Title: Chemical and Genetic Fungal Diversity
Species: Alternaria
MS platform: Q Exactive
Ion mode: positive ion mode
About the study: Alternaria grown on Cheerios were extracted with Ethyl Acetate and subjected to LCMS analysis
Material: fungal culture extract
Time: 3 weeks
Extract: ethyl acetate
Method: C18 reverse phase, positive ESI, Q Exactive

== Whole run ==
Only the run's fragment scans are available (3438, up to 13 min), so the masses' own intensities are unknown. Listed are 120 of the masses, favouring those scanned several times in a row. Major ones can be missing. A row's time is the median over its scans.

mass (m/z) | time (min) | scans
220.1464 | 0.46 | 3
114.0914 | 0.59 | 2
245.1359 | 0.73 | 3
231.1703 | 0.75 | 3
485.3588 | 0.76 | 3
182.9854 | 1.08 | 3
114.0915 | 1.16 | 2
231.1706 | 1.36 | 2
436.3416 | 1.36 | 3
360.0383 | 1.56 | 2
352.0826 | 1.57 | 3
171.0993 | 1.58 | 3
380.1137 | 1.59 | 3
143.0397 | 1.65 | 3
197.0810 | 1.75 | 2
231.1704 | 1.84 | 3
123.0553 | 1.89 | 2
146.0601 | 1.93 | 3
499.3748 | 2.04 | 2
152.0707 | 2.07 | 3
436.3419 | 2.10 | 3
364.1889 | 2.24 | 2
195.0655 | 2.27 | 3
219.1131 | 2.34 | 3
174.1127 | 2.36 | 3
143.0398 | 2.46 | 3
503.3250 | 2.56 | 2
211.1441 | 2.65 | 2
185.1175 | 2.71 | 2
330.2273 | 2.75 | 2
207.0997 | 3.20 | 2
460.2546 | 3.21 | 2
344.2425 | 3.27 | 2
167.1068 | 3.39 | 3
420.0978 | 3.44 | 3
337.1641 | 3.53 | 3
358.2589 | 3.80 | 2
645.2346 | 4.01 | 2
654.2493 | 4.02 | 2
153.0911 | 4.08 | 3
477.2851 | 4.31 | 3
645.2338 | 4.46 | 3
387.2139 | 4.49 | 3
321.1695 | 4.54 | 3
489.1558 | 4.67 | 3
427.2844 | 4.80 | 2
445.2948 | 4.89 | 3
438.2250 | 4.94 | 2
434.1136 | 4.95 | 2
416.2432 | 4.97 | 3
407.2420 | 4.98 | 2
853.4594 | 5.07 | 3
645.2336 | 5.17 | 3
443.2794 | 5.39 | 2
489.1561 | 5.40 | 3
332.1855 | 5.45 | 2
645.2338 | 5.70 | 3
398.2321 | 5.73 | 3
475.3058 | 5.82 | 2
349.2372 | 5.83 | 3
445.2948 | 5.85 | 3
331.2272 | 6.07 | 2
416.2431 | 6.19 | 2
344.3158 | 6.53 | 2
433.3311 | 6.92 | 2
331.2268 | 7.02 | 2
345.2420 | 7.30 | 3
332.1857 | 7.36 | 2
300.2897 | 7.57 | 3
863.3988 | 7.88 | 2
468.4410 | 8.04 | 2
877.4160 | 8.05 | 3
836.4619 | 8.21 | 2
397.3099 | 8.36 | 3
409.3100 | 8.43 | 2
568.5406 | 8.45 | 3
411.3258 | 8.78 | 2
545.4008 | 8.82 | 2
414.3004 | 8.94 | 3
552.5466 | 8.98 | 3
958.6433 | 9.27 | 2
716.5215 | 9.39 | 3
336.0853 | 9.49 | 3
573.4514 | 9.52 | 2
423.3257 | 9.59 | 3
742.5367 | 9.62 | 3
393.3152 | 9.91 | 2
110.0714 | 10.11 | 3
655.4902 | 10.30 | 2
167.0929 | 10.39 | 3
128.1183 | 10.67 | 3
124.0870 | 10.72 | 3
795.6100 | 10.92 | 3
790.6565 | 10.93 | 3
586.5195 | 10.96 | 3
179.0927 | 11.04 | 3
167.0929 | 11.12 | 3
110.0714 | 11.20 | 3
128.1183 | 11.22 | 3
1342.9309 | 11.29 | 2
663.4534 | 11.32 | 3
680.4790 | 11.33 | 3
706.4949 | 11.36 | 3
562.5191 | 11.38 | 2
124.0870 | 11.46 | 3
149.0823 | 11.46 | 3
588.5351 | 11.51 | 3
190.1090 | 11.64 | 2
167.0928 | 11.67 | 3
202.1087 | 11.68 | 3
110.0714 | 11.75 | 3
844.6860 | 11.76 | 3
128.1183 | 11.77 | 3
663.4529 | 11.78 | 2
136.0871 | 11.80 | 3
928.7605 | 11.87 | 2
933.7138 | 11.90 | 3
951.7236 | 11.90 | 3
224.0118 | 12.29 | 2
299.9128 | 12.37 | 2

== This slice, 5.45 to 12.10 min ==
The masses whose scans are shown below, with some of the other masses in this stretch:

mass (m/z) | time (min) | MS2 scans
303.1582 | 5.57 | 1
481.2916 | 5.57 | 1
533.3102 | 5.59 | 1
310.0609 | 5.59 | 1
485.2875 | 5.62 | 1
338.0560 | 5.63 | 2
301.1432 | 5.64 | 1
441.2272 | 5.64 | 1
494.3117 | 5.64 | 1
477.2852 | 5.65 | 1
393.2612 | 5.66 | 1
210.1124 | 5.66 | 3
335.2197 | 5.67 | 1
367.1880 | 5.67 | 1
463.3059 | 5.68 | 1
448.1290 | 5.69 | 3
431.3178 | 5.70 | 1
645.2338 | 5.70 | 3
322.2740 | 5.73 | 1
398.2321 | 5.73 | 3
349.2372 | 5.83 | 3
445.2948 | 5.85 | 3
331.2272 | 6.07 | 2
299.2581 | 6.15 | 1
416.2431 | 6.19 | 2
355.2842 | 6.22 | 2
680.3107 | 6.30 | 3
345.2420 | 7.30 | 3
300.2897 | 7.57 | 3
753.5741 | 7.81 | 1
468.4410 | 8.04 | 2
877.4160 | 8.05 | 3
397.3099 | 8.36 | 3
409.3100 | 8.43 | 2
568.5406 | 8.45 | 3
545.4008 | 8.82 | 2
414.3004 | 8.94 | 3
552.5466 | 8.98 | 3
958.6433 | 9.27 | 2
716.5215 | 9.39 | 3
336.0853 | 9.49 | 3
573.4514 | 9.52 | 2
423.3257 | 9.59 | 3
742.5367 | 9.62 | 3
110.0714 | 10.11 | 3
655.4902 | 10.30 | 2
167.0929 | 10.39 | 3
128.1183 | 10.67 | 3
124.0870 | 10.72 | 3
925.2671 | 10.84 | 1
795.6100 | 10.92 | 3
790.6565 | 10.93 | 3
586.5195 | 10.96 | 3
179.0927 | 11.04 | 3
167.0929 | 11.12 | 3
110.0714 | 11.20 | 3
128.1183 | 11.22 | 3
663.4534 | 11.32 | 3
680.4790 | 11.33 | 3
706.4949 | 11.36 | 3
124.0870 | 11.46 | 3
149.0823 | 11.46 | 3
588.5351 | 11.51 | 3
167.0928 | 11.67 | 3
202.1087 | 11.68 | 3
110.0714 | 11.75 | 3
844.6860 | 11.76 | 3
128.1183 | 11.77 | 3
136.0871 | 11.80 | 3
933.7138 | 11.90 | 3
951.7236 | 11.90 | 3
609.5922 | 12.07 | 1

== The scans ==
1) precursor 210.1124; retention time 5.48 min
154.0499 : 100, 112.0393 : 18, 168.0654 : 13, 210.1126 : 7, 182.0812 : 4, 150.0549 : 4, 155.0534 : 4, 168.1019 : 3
C11H16NO3+; most likely C11H15NO3 as [M+H]+. No structure assigned.
Peaks: m/z 210.1126 C11H16NO3+ precursor | m/z 182.0812 C9H12NO3+ loss of C2H4 | m/z 168.0654 C8H10NO3+ loss of C3H6 | m/z 154.0499 C7H8NO3+ loss of C4H8 | m/z 150.0549 C8H8NO2+ loss of C3H8O | m/z 112.0393 C5H6NO2+ loss of C6H10O

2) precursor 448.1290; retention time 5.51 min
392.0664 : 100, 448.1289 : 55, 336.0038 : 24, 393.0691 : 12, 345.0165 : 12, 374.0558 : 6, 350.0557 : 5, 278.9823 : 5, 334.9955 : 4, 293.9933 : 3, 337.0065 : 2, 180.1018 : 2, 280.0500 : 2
Likely metal adduct ion.

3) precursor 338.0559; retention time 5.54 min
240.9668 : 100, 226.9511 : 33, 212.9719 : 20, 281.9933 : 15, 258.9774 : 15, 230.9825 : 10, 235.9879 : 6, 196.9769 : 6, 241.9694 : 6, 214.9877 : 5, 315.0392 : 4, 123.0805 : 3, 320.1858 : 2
Likely inorganic or metal-containing ion.

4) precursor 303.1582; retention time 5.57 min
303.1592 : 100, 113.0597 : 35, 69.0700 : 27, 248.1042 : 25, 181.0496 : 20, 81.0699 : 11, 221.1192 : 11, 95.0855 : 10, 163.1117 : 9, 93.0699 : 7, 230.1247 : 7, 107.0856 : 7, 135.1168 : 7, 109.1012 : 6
C18H23O4+; most likely C18H22O4 as [M+H]+. No structure assigned.
Chance of each structure for C18H22O4 [M+H]+: 0.33 prosolanapyrone III, CC=CC=CCCCCC=Cc1cc(OC)c(C=O)c(=O)o1 | 0.17 Solanapyrone A, COc1cc(C2C(C)C=CC3CCCCC32)oc(=O)c1C=O | 0.50 other
Peaks: m/z 303.1592 C18H23O4+ precursor | m/z 248.1042 C14H16O4+• | m/z 181.0496 C9H9O4+ loss of C9H14 | m/z 163.1117 C11H15O+ loss of C7H8O3 | m/z 135.1168 C10H15+ loss of C8H8O4 | m/z 113.0597 C6H9O2+ loss of C12H14O2 | m/z 109.1012 C8H13+ loss of C10H10O4 | m/z 107.0856 C8H11+ loss of C10H12O4 | m/z 95.0855 C7H11+ | m/z 93.0699 C7H9+ | m/z 81.0699 C6H9+ | m/z 69.0700 C5H9+

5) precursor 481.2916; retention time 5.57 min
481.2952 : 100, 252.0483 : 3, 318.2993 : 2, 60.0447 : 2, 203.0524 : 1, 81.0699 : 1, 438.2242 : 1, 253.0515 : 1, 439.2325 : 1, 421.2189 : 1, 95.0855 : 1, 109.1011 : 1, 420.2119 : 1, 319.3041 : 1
Composition C28H42NaO5+; not identified further. This ion alone may not settle the call.

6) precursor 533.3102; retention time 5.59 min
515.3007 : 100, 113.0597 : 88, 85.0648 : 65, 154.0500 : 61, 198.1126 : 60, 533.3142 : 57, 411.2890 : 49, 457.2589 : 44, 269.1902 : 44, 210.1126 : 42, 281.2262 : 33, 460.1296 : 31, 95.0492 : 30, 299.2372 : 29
C30H45O8+; most likely C30H44O8 as [M+H]+. No structure assigned. This scan alone may not settle the call.
Peaks: m/z 533.3142 C30H45O8+ precursor | m/z 515.3007 C30H43O7+ loss of H2O | m/z 457.2589 C27H37O6+ loss of C3H8O2 | m/z 411.2890 C27H39O3+ loss of C3H6O5 | m/z 299.2372 C21H31O+ | m/z 281.2262 C21H29+ | m/z 269.1902 C19H25O+ | m/z 113.0597 C6H9O2+ | m/z 95.0492 C6H7O+ | m/z 85.0648 C5H9O+

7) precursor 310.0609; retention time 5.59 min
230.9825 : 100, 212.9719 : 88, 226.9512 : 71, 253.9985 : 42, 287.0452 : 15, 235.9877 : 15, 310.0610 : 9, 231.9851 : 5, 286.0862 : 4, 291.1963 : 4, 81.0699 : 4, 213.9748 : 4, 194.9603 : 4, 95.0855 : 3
Likely inorganic or metal-containing ion.

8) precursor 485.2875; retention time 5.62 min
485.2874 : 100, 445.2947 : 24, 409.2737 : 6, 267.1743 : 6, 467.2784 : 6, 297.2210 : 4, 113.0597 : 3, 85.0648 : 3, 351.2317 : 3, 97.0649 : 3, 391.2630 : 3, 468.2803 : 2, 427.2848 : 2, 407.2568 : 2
C27H42NaO6+; most likely C27H42O6 as [M+Na]+. No structure assigned.
Peaks: m/z 485.2874 C27H42NaO6+ precursor | m/z 467.2784 C27H40NaO5+ loss of H2O | m/z 445.2947 C27H41O5+ loss of HNaO | m/z 427.2848 C27H39O4+ | m/z 409.2737 C27H37O3+ | m/z 407.2568 C25H36NaO3+ loss of C2H6O3 | m/z 391.2630 C27H35O2+ | m/z 351.2317 C24H31O2+ | m/z 297.2210 C21H29O+ loss of C6H13NaO5 | m/z 267.1743 C19H23O+ | m/z 113.0597 C6H9O2+ | m/z 97.0649 C6H9O+ | m/z 85.0648 C5H9O+

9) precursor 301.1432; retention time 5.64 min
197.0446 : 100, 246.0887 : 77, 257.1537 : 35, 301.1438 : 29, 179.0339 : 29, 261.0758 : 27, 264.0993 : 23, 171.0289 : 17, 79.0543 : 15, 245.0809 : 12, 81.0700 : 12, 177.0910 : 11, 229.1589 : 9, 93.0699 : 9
Tentative composition C18H21O4+.
Peaks: m/z 301.1438 C18H21O4+ precursor | m/z 257.1537 C17H21O2+ loss of CO2 | m/z 246.0887 C14H14O4+• | m/z 245.0809 C14H13O4+ loss of C4H8 | m/z 229.1589 C16H21O+ loss of C2O3 | m/z 179.0339 C9H7O4+ loss of C9H14 | m/z 177.0910 C11H13O2+ loss of C7H8O2 | m/z 93.0699 C7H9+ | m/z 81.0700 C6H9+ | m/z 79.0543 C6H7+

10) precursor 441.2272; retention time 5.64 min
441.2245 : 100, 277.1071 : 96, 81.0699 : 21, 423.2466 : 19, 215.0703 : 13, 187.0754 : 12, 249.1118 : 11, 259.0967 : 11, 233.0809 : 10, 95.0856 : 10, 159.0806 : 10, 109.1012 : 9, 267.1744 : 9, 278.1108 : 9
Candidate ion formulas, none certain: C26H33O6+, score 0.66. Under C26H33O6+: assigned ions: 277.1071 C15H17O5+, 267.1744 C19H23O+, 259.0967 C15H15O4+, 249.1118 C14H17O4+, 233.0809 C13H13O4+, 215.0703 C13H11O3+, 187.0754 C12H11O2+, 159.0806 C11H11O+, 109.1012 C8H13+, 95.0856 C7H11+, 81.0699 C6H9+.

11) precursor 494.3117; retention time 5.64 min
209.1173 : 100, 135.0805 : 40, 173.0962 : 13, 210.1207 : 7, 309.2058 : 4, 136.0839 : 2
[M+NH4]+ of C27H40O7, probably CCCCOCCOCC(O)COc1ccc(C(C)(C)c2ccc(OCC(O)CO)cc2)cc1. Class: Benzene and substituted derivatives.
Chance of each structure for C27H40O7 [M+NH4]+: 0.78 CCCCOCCOCC(O)COc1ccc(C(C)(C)c2ccc(OCC(O)CO)cc2)cc1 | 0.22 other
Peaks: m/z 309.2058 C18H29O4+ loss of C9H15NO3 | m/z 209.1173 C12H17O3+ (piece *C(C)(C)c1ccc(OCC(O)CO)cc1) | m/z 173.0962 C12H13O+ | m/z 135.0805 C9H11O+

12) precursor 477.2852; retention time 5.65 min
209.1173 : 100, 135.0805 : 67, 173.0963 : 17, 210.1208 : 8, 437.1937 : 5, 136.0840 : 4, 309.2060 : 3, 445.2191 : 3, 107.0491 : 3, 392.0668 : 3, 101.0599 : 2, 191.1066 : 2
Appears at about the same time as scan 11, and together they fit one molecule, C27H40O7, as [M+NH4]+ there and [M+H]+ here. [M+H]+ of C27H40O7, probably CCCCOCCOCC(O)COc1ccc(C(C)(C)c2ccc(OCC(O)CO)cc2)cc1. Class: Benzene and substituted derivatives.
Chance of each structure for C27H40O7 [M+H]+: 0.74 CCCCOCCOCC(O)COc1ccc(C(C)(C)c2ccc(OCC(O)CO)cc2)cc1 | 0.26 other
Peaks: m/z 209.1173 C12H17O3+ (piece *C(C)(C)c1ccc(OCC(O)CO)cc1) | m/z 173.0963 C12H13O+ | m/z 135.0805 C9H11O+

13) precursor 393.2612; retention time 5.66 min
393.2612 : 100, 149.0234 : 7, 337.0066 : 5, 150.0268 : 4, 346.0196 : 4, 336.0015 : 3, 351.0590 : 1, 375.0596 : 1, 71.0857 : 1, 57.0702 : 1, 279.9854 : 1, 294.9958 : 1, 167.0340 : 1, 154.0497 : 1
Tentative composition C21H38NaO5+. This ion alone may not settle the call.

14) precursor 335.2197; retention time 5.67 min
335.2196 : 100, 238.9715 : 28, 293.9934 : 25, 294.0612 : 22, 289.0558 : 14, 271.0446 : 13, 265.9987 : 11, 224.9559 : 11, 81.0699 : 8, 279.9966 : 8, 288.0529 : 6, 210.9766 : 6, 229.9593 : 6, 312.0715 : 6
C18H32NaO4+; most likely C18H32O4 as [M+Na]+. No structure assigned. Much of the strong signal is not assigned to this ion.

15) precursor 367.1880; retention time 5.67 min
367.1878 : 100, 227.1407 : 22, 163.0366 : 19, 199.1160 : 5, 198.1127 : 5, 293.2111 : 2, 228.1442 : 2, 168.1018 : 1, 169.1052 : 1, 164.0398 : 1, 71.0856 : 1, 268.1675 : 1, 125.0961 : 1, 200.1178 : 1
C21H28NaO4+; most likely C21H28O4 as [M+Na]+. No structure assigned.
Chance of each structure for C21H28O4 [M+Na]+: 0.16 CC1CC(=O)C2=C(O1)OC1(C)CCC3C(C)(C)C=CC(=O)C3(C)C1C2 | 0.09 CC1CC2=C(CC3C(C)(CCC4C(C)(C)C=CC(=O)C43C)O2)C(=O)O1 | 0.05 CC(C=O)=CCCC(C)C1=CCC2(C)OC3=C(CC12)C(=O)CCC3O | 0.70 other
Peaks: m/z 367.1878 C21H28NaO4+ precursor | m/z 227.1407 C14H20NaO+ loss of C7H8O3 | m/z 163.0366 C7H8NaO3+

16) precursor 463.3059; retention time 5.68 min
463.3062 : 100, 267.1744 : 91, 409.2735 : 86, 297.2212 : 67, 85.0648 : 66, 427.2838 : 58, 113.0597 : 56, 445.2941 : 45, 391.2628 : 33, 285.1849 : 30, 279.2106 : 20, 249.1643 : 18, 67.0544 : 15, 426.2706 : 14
Elutes with scan 8, and the two masses fit one molecule, C27H42O6, as [M+Na]+ there and [M+H]+ here. So this ion is probably C27H43O6+.
Peaks: m/z 463.3062 C27H43O6+ precursor | m/z 445.2941 C27H41O5+ loss of H2O | m/z 427.2838 C27H39O4+ loss of 2 H2O | m/z 409.2735 C27H37O3+ loss of 3 H2O | m/z 391.2628 C27H35O2+ | m/z 297.2212 C21H29O+ loss of C6H14O5 | m/z 285.1849 C19H25O2+ loss of C8H18O4 | m/z 249.1643 C19H21+ | m/z 113.0597 C6H9O2+ | m/z 85.0648 C5H9O+ | m/z 67.0544 C5H7+

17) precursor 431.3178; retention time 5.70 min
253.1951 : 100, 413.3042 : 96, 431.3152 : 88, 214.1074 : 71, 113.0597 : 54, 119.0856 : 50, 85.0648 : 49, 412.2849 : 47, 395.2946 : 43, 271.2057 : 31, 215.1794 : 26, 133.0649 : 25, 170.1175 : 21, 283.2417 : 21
C27H43O4+; most likely C27H42O4 as [M+H]+. No structure assigned. Class: Steroids and steroid derivatives.
Peaks: m/z 431.3152 C27H43O4+ precursor | m/z 413.3042 C27H41O3+ loss of H2O | m/z 395.2946 C27H39O2+ loss of 2 H2O | m/z 283.2417 C21H31+ loss of C6H12O4 | m/z 271.2057 C19H27O+ loss of C8H16O3 | m/z 253.1951 C19H25+ loss of C8H18O4 | m/z 215.1794 C16H23+ | m/z 133.0649 C9H9O+ | m/z 119.0856 C9H11+ | m/z 113.0597 C6H9O2+ | m/z 85.0648 C5H9O+

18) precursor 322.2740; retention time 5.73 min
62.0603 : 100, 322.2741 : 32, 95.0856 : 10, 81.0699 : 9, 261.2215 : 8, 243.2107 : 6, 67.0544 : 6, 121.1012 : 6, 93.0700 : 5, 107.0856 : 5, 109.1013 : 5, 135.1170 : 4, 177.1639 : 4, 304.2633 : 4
Tentatively the lipid NAE 18:3 (C20H35NO2, [M+H]+).
Peaks: m/z 322.2741 C20H36NO2+ precursor | m/z 261.2215 C18H29O+ loss of C2H7NO | m/z 243.2107 C18H27+ | m/z 135.1170 C10H15+ loss of C10H21NO2 | m/z 109.1013 C8H13+ | m/z 107.0856 C8H11+ | m/z 95.0856 C7H11+ | m/z 93.0700 C7H9+ | m/z 81.0699 C6H9+ | m/z 67.0544 C5H7+ | m/z 62.0603 C2H8NO+

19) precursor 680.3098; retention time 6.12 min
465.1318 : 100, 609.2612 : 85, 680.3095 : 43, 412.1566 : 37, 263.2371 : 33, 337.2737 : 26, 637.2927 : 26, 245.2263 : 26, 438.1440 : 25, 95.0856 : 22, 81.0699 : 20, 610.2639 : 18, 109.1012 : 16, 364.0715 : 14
Low-mass fragments fit 109.1012 C8H13+, 95.0856 C7H11+, 81.0699 C6H9+. Candidate ion formulas, none certain: C41H43N3NaO5+, score 0.10.

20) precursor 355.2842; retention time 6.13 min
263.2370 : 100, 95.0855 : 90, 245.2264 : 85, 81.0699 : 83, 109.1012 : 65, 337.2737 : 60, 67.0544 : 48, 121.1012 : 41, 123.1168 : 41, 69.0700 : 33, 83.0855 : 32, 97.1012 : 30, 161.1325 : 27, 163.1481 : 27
C21H39O4+; most likely C21H38O4 as [M+H]+. No structure assigned.
Peaks: m/z 337.2737 C21H37O3+ loss of H2O | m/z 263.2370 C18H31O+ loss of C3H8O3 | m/z 245.2264 C18H29+ | m/z 163.1481 C12H19+ loss of C9H20O4 | m/z 161.1325 C12H17+ | m/z 123.1168 C9H15+ | m/z 109.1012 C8H13+ | m/z 97.1012 C7H13+ | m/z 95.0855 C7H11+ | m/z 83.0855 C6H11+ | m/z 81.0699 C6H9+ | m/z 69.0700 C5H9+ | m/z 67.0544 C5H7+

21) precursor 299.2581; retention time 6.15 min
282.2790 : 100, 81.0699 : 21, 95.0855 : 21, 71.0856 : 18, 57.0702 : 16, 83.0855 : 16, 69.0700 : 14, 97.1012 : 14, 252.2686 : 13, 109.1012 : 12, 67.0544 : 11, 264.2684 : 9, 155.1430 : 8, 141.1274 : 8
C18H35O3+; most likely C18H34O3 as [M+H]+. No structure assigned.
Chance of each structure for C18H34O3 [M+H]+: 0.08 FA 18:1+1O, CCCCCCCCC1OC1CCCCCCCC(=O)O | 0.92 other
Peaks: m/z 155.1430 C10H19O+ loss of C8H16O2 | m/z 141.1274 C9H17O+ loss of C9H18O2 | m/z 109.1012 C8H13+ loss of C10H22O3 | m/z 97.1012 C7H13+ | m/z 95.0855 C7H11+ | m/z 83.0855 C6H11+ | m/z 81.0699 C6H9+ | m/z 71.0856 C5H11+ | m/z 69.0700 C5H9+ | m/z 67.0544 C5H7+ | m/z 57.0702 C4H9+

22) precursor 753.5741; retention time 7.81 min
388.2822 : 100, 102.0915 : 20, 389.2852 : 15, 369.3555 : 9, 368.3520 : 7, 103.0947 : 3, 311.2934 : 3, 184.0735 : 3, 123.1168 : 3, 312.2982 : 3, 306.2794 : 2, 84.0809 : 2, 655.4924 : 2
Tentative composition C44H78N2NaO6+. This ion alone may not settle the call.
Peaks: m/z 388.2822 C22H39NNaO3+ | m/z 368.3520 C23H46NO2+ | m/z 102.0915 C5H12NO+

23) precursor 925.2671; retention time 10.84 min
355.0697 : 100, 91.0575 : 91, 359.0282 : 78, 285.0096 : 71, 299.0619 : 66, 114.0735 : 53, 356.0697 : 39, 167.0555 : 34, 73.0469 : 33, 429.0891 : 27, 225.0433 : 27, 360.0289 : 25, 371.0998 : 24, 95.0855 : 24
Likely siloxane background ion.

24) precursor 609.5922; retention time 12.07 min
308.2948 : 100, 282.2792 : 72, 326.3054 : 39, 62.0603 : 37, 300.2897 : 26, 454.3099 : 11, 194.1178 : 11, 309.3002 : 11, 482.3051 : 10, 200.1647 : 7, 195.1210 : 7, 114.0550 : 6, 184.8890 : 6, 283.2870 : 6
Tentative composition C38H77N2O3+. This ion alone may not settle the call.
Peaks: m/z 326.3054 C20H40NO2+ | m/z 308.2948 C20H38NO+ | m/z 300.2897 C18H38NO2+ | m/z 282.2792 C18H36NO+ | m/z 200.1647 C11H22NO2+ | m/z 194.1178 C11H16NO2+ | m/z 114.0550 C5H8NO2+ | m/z 62.0603 C2H8NO+

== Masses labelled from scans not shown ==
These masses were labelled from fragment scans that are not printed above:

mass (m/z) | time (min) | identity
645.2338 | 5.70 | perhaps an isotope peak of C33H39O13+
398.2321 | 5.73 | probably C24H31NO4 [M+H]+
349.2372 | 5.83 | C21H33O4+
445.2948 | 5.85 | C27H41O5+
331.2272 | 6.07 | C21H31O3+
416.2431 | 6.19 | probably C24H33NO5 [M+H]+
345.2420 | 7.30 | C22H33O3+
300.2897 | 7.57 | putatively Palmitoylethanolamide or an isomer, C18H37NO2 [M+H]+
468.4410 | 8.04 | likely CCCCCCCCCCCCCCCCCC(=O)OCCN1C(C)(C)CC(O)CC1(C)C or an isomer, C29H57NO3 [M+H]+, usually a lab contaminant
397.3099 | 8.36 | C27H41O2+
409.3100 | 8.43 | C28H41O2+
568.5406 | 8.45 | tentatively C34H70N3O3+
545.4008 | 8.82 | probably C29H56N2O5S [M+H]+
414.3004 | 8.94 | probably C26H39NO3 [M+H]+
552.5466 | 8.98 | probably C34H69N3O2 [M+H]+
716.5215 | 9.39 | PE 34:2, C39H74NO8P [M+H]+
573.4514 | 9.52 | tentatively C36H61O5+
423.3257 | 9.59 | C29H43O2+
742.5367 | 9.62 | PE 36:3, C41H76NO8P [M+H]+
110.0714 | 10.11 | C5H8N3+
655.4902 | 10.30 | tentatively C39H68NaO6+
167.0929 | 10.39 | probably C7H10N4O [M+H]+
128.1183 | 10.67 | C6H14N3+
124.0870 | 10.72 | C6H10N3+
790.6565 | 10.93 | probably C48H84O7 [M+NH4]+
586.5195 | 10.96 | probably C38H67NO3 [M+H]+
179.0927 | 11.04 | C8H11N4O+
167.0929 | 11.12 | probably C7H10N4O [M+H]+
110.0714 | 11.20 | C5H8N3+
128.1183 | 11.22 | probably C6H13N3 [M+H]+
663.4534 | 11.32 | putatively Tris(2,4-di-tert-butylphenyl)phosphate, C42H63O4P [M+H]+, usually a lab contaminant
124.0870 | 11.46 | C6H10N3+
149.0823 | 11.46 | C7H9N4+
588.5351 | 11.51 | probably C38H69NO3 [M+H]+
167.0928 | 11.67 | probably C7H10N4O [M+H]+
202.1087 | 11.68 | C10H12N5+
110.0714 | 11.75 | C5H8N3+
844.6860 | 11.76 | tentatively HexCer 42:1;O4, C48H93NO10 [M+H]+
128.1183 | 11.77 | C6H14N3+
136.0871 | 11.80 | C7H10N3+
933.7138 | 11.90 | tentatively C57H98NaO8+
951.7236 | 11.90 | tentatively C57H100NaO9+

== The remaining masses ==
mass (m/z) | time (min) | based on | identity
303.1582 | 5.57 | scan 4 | probably C18H22O4 [M+H]+
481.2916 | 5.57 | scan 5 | probably C28H42NaO5+
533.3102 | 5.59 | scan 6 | probably C30H44O8 [M+H]+
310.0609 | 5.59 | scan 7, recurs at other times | probably an inorganic or metal-containing ion (perhaps background, or a peak's tail)
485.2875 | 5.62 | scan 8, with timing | probably [M+Na]+ of the molecule that gives 463.3059 (C27H42O6)
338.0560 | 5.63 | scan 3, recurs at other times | probably an inorganic or metal-containing ion (perhaps background, or a peak's tail)
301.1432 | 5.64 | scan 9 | tentatively C18H21O4+
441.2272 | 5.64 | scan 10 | unassigned
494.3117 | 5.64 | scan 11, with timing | probably [M+NH4]+ of the molecule that gives 477.2852 (C27H40O7), usually a lab contaminant
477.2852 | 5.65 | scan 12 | likely CCCCOCCOCC(O)COc1ccc(C(C)(C)c2ccc(OCC(O)CO)cc2)cc1, C27H40O7 [M+H]+, usually a lab contaminant
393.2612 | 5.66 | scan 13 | tentatively C21H38NaO5+
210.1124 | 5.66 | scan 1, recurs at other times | probably C11H15NO3 [M+H]+ (perhaps background, or a peak's tail)
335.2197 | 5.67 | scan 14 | probably C18H32O4 [M+Na]+ (the spectrum may be mixed)
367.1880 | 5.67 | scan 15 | probably C21H28O4 [M+Na]+
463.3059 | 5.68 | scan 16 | probably C27H42O6 [M+H]+
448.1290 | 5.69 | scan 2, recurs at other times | probably a metal adduct ion (perhaps background, or a peak's tail)
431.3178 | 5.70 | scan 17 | probably C27H42O4 [M+H]+
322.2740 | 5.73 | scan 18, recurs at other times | tentatively NAE 18:3, C20H35NO2 [M+H]+ (perhaps background, or a peak's tail)
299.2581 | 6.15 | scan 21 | probably C18H34O3 [M+H]+
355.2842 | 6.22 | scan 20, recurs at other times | probably C21H38O4 [M+H]+ (perhaps background, or a peak's tail)
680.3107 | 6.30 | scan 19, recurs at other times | unassigned (perhaps background, or a peak's tail)
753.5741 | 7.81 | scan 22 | tentatively C44H78N2NaO6+
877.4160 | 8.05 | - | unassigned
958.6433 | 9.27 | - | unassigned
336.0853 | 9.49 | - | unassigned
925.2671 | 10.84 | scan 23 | probably a siloxane background ion
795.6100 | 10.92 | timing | probably [M+Na]+ of the molecule that gives 790.6565 (C48H84O7)
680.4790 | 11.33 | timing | probably [M+NH4]+ of the molecule that gives 663.4534 (putatively Tris(2,4-di-tert-butylphenyl)phosphate), usually a lab contaminant
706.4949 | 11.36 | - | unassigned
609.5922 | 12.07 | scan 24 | tentatively C38H77N2O3+

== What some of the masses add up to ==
- At 5.65 min, 2 masses probably come from one molecule, likely CCCCOCCOCC(O)COc1ccc(C(C)(C)c2ccc(OCC(O)CO)cc2)cc1 (C27H40O7), usually a lab contaminant: 477.2852 [M+H]+ and 494.3117 [M+NH4]+.
- At 5.68 min, 2 masses probably come from one molecule, C27H42O6: 463.3059 [M+H]+ and 485.2875 [M+Na]+.
- At 10.93 min, 2 masses probably come from one molecule, C48H84O7: 790.6565 [M+NH4]+ and 795.6100 [M+Na]+.
- At 11.32 min, 2 masses probably come from one molecule, putatively Tris(2,4-di-tert-butylphenyl)phosphate (C42H63O4P), usually a lab contaminant: 663.4534 [M+H]+ and 680.4790 [M+NH4]+.